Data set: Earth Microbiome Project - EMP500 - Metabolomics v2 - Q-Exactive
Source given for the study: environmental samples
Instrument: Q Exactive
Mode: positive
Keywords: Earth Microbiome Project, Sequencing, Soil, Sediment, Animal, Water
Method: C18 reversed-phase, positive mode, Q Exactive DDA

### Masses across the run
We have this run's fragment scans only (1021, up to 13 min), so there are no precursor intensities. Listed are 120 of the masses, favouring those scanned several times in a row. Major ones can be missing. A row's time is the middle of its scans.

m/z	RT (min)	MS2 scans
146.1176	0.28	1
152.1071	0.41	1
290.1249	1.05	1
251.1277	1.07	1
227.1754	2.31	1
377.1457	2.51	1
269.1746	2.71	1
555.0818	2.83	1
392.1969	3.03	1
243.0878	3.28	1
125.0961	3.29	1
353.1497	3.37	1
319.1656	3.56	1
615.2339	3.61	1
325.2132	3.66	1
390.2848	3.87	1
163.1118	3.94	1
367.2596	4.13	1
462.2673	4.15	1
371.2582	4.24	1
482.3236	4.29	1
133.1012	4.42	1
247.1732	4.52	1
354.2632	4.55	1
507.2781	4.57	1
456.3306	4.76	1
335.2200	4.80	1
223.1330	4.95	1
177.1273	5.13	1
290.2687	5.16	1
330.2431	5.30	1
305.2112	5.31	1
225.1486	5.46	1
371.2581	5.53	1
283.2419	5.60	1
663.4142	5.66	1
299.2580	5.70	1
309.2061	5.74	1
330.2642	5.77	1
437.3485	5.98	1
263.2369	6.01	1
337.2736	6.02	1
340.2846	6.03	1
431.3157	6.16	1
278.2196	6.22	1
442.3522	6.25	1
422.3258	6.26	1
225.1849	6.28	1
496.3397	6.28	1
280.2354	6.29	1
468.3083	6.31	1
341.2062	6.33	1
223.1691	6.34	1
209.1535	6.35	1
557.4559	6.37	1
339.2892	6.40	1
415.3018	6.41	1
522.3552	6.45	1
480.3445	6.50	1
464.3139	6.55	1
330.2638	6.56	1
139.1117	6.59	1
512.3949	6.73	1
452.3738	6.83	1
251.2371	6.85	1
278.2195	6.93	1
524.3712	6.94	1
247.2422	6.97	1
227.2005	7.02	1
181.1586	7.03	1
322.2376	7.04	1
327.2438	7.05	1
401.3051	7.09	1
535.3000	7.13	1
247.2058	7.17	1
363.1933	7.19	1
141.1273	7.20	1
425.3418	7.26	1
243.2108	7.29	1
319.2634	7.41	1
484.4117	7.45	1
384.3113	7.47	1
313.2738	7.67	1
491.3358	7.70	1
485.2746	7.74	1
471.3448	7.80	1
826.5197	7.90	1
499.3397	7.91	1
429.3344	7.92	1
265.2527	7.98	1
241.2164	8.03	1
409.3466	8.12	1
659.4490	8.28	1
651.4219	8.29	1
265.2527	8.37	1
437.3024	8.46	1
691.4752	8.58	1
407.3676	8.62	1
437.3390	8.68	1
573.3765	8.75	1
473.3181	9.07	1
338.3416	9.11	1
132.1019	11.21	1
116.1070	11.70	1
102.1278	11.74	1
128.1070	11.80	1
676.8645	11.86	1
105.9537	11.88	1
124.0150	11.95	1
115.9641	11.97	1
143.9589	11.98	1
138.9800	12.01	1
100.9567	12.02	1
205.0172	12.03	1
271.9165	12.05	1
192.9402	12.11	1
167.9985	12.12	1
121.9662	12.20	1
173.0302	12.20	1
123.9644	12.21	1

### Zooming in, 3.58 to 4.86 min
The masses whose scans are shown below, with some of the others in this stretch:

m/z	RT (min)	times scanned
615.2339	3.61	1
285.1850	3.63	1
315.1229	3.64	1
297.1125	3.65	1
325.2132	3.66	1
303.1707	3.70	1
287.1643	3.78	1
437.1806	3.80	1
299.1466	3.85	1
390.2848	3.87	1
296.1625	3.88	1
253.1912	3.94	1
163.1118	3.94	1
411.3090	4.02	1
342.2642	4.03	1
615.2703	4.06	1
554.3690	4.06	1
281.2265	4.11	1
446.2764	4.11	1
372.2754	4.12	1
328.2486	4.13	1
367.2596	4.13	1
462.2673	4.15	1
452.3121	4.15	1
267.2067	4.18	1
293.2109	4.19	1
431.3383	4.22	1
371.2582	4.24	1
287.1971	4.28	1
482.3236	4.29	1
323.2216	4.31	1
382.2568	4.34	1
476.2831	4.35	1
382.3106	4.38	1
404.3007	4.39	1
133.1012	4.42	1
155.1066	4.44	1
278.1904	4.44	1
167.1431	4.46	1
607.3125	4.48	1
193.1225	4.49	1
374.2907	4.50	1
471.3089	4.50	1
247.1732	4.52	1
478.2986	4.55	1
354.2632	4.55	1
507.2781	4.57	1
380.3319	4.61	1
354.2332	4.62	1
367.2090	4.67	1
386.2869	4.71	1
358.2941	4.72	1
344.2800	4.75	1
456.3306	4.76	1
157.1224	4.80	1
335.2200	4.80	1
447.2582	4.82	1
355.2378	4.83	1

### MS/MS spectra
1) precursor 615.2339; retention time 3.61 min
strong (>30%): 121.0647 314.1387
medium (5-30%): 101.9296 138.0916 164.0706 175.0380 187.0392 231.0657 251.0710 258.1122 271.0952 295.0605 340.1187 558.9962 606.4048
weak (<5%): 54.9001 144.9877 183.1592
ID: Composition C34H35N2O9+; not identified further. Another ion of the same compound would help confirm this.

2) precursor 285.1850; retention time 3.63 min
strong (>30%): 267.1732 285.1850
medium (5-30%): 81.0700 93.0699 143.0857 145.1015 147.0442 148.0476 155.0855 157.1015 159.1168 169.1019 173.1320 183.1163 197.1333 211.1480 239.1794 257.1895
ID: Composition C19H25O2+; not identified further.

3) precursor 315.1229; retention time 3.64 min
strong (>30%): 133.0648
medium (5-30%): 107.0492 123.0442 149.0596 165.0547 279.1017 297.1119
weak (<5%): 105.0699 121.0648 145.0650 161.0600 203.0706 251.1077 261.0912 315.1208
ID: C18H19O5+; most likely C18H18O5 as [M+H]+. No structure assigned. Class: Furanoid lignans.
Ranked candidates for C18H18O5 [M+H]+: 5-Hydroxyenterolactone, O=C1OCC(Cc2cccc(O)c2)C1Cc1cc(O)cc(O)c1, p=26%; 4'-Hydroxyenterolactone, O=C1OCC(Cc2ccc(O)c(O)c2)C1Cc1cccc(O)c1, p=10%; 4-Hydroxyenterolactone, O=C1OCC(Cc2cccc(O)c2)C1Cc1ccc(O)c(O)c1, p=8%; 6'-Hydroxyenterolactone, O=C1OCC(Cc2cc(O)ccc2O)C1Cc1cccc(O)c1, p=4%; 6-Hydroxyenterolactone, O=C1OCC(Cc2cccc(O)c2)C1Cc1cc(O)ccc1O, p=4%; none of these, p=48%

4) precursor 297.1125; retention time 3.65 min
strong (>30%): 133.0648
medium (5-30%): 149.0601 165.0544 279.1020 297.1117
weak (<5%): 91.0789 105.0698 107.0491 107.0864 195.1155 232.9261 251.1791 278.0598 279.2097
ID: Elutes with scan 3, and the two masses fit one molecule, C18H18O5, as [M+H]+ there and [M+H-H2O]+ here. The ion is then C18H17O4+.

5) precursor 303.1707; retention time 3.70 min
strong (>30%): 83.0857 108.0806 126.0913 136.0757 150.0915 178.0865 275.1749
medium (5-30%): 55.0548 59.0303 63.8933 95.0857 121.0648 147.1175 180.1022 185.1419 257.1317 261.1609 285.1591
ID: Fragments: 150.0915 C9H12NO+, 126.0913 C7H12NO+. Composition C17H23N2O3+; not identified further.

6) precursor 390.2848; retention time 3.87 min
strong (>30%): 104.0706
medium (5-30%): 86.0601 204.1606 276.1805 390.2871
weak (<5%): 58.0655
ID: Best ion formula, uncertain: C20H40NO6+. Another ion of the same compound would help confirm this.

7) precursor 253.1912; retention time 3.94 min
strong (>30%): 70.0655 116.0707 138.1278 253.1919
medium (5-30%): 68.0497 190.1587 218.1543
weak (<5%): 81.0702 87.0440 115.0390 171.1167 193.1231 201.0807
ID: Peaks explained: 218.1543 C14H20NO+, 190.1587 C13H20N+, 138.1278 C9H16N+, 116.0707 C5H10NO2+, 70.0655 C4H8N+, 68.0497 C4H6N+. Best ion formula, uncertain: C14H25N2O2+.

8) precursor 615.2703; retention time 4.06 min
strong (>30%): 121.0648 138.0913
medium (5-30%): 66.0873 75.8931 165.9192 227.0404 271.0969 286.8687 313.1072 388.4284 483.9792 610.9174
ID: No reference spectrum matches. Ranked ion formulas (unconfirmed): C35H39N2O8+, score 0.18. By mass alone: 138.0913 C8H12NO+, 121.0648 C8H9O+.

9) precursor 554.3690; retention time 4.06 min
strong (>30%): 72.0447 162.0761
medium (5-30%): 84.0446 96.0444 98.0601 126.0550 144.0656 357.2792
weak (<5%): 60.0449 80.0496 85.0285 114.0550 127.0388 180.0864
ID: C30H52NO8+; most likely C30H51NO8 as [M+H]+. No structure assigned. Class: Steroids and steroid derivatives.

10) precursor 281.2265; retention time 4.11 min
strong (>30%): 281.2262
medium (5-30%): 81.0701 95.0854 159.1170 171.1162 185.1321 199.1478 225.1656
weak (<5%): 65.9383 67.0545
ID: Composition C21H29+; not identified further.

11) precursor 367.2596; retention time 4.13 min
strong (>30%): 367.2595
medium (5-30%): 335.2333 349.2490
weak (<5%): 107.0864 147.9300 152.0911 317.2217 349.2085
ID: Peaks explained: 349.2490 C20H33N2O3+, 335.2333 C19H31N2O3+, 317.2217 C19H29N2O2+, 152.0911 C5H14NO4+. C20H35N2O4+; most likely C20H34N2O4 as [M+H]+. No structure assigned.
Ranked candidates for C20H34N2O4 [M+H]+: CCCCCCC1CCC2(NC(=O)NC2=O)C1CCCCCCC(=O)O, p=23%; COC(=O)C=CCCCCC1CNC(=O)N1CCC(O)C1CCCCC1, p=3%; none of these, p=74%

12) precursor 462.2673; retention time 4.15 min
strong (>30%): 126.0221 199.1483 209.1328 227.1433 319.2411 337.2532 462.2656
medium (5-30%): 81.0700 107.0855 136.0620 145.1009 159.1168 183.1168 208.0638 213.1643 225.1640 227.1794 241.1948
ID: Best ion formula, uncertain: C26H40NO4S+.

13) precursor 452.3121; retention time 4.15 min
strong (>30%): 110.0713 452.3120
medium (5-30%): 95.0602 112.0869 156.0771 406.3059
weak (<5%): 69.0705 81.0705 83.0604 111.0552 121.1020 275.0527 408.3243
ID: C24H42N3O5+; most likely C24H41N3O5 as [M+H]+. No structure assigned. Class: Carboxylic acids and derivatives.
Ranked candidates for C24H41N3O5 [M+H]+: O=C(O)CCCCCCCCCCCCCCCCC(=O)NC(Cc1cnc[nH]1)C(=O)O (in silico), p=12%; O=C(CCCCCCCC1OC1CCCCCCCCO)NC(Cc1cnc[nH]1)C(=O)O (in silico), p=4%; none of these, p=84%

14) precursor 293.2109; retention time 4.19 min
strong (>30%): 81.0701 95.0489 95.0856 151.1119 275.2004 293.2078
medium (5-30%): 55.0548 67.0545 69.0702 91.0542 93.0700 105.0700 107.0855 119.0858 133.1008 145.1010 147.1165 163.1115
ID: Lipid FA 18:3;O2 (C18H30O4, [M+H-H2O]+), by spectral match.

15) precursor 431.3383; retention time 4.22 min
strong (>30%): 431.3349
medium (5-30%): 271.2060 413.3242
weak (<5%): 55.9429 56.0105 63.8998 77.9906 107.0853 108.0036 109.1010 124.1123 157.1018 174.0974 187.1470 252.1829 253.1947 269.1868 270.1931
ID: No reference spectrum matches. No confident formula. By mass alone: 124.1123 C8H14N+, 109.1010 C8H13+, 107.0853 C8H11+.

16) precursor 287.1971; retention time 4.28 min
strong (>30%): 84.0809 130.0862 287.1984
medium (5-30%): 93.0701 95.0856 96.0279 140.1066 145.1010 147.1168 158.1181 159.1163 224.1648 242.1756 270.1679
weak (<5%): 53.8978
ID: Peaks explained: 242.1756 C13H24NO3+, 224.1648 C13H22NO2+, 130.0862 C6H12NO2+, 84.0809 C5H10N+. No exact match. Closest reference: Lys-C8:0, CCCCCCCC(=O)NC(CCCCN)C(=O)O ([M+H]+ 273.2173), shifted by +13.9793 (+O -H2). So [M+H]+ of C14H26N2O4. The formula is firmer than the structure.

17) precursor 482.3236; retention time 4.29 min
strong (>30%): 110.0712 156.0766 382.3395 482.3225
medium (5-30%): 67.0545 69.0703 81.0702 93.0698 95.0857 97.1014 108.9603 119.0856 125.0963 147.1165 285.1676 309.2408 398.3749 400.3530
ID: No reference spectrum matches. No confident formula. By mass alone: 156.0766 C6H10N3O2+, 125.0963 C8H13O+, 110.0712 C5H8N3+, 97.1014 C7H13+, 95.0857 C7H11+. Commonly read as 110.0712 (histidine immonium), though other structures fit.

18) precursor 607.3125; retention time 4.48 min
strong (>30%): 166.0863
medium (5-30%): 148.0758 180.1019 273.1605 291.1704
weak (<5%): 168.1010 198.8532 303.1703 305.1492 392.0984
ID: Fragments: 166.0863 C9H12NO2+, 148.0758 C9H10NO+. Composition C33H43N4O7+; not identified further. Class: Tetrapyrroles and derivatives.

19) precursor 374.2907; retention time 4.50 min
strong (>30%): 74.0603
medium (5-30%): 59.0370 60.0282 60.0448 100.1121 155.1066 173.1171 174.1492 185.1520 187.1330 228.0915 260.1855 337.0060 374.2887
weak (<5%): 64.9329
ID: Composition C20H40NO5+; not identified further. A better scan would help confirm this.

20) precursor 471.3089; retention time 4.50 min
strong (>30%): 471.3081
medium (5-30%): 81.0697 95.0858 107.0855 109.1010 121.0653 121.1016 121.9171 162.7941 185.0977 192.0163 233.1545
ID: Best ion formula, uncertain: C29H43O5+. A better scan would help confirm this.
Ranked candidates for C29H42O5 [M+H]+: Camphoratin G, C=C(CCC(C)C1CCC2C3=C(C(=O)CC21C)C1(C)CCC(=O)C(C)C1CC3O)C(C)C(=O)O, p=14%; CC(=CCCC(C)C1CCC2(C)C3CCC45OCC3(C(=O)CC12C)C4CCC(=O)C5C)C(=O)O, p=5%; 19alpha-19-Hydroxy-3,11-dioxo-12-ursen-28-oic acid, CC1CCC2(C(=O)O)CCC3C(=CC(=O)C4C3(C)CCC3C(C)(C)C(=O)CCC34C)C2C1(C)O, p=5%; none of these, p=76%

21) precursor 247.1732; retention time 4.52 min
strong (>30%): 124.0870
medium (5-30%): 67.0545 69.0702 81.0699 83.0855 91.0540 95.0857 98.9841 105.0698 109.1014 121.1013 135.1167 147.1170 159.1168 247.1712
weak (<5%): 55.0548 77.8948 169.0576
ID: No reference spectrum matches. No confident formula. By mass alone: 83.0855 C6H11+, 69.0702 C5H9+.

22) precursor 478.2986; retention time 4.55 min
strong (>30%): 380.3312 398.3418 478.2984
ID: Best ion formula, uncertain: C27H44NO4S+. Class: Steroids and steroid derivatives.

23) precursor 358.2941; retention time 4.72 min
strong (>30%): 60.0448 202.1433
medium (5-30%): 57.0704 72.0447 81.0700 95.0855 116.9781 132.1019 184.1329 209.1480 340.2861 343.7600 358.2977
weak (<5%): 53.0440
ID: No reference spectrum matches. Ranked ion formulas (unconfirmed): C20H40NO4+, score 0.89. If right, neutral C20H39NO4, [M+H]+. By mass alone: 132.1019 C6H14NO2+, 95.0855 C7H11+, 81.0700 C6H9+, 72.0447 C3H6NO+, 60.0448 C2H6NO+.

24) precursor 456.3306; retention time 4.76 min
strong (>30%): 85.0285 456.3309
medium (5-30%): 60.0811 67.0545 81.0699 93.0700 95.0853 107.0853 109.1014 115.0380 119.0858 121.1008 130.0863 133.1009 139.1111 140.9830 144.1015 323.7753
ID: Assigned ions: 144.1015 C7H14NO2+, 93.0700 C7H9+, 85.0285 C4H5O2+, 81.0699 C6H9+, 67.0545 C5H7+, 60.0811 C3H10N+. Level 3: CAR 18:2;O2 | C25H45NO6 | [M+H]+.

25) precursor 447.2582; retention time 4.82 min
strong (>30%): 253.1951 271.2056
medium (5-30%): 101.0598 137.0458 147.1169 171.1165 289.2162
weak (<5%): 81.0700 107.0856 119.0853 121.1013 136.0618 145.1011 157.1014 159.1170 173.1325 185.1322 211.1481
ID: Best ion formula, uncertain: C22H39O9+. Another ion of the same compound would help confirm this.

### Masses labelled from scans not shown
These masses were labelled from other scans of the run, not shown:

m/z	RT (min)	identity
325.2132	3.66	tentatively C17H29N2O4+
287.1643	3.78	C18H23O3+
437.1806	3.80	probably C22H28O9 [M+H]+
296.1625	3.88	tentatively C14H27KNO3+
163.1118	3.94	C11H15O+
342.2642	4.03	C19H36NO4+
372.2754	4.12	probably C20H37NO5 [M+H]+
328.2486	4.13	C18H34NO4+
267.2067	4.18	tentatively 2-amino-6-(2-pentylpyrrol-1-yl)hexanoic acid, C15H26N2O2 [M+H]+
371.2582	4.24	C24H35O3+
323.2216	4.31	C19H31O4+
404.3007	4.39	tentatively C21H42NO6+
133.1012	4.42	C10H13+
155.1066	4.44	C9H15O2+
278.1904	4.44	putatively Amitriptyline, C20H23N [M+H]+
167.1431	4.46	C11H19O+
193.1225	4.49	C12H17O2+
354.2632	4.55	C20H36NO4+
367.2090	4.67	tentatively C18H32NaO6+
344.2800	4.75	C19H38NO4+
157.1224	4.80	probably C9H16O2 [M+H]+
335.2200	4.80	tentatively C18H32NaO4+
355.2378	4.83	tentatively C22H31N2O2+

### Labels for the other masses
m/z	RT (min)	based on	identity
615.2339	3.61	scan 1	probably C34H35N2O9+
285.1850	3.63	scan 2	C19H25O2+
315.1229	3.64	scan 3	probably C18H18O5 [M+H]+
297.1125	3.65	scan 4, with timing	probably [M+H-H2O]+ of the molecule that gives 315.1229 (C18H18O5)
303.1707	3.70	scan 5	C17H23N2O3+
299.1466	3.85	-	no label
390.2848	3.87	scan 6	tentatively C20H40NO6+
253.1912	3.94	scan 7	tentatively C14H25N2O2+
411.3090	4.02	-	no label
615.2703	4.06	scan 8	no label
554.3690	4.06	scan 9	probably C30H51NO8 [M+H]+
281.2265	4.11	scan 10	C21H29+
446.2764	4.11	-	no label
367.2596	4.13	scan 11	probably C20H34N2O4 [M+H]+
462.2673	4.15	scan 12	tentatively C26H40NO4S+
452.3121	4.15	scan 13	probably C24H41N3O5 [M+H]+
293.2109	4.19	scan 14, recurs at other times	putatively FA 18:3;O2, C18H30O4 [M+H-H2O]+ (perhaps background, or a peak's tail)
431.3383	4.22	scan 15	no label
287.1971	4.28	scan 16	probably C14H26N2O4 [M+H]+
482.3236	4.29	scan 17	no label
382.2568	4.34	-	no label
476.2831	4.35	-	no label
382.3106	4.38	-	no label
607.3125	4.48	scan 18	C33H43N4O7+
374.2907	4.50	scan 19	probably C20H40NO5+
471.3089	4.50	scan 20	tentatively C29H43O5+
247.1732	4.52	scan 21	no label
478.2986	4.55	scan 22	tentatively C27H44NO4S+
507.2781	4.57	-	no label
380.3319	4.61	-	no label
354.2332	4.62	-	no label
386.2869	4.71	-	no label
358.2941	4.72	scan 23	no label
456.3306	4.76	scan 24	CAR 18:2;O2, C25H45NO6 [M+H]+
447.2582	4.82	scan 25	tentatively C22H39O9+

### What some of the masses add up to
- At 3.64 min, 2 masses probably come from one molecule, C18H18O5: 315.1229 [M+H]+ and 297.1125 [M+H-H2O]+.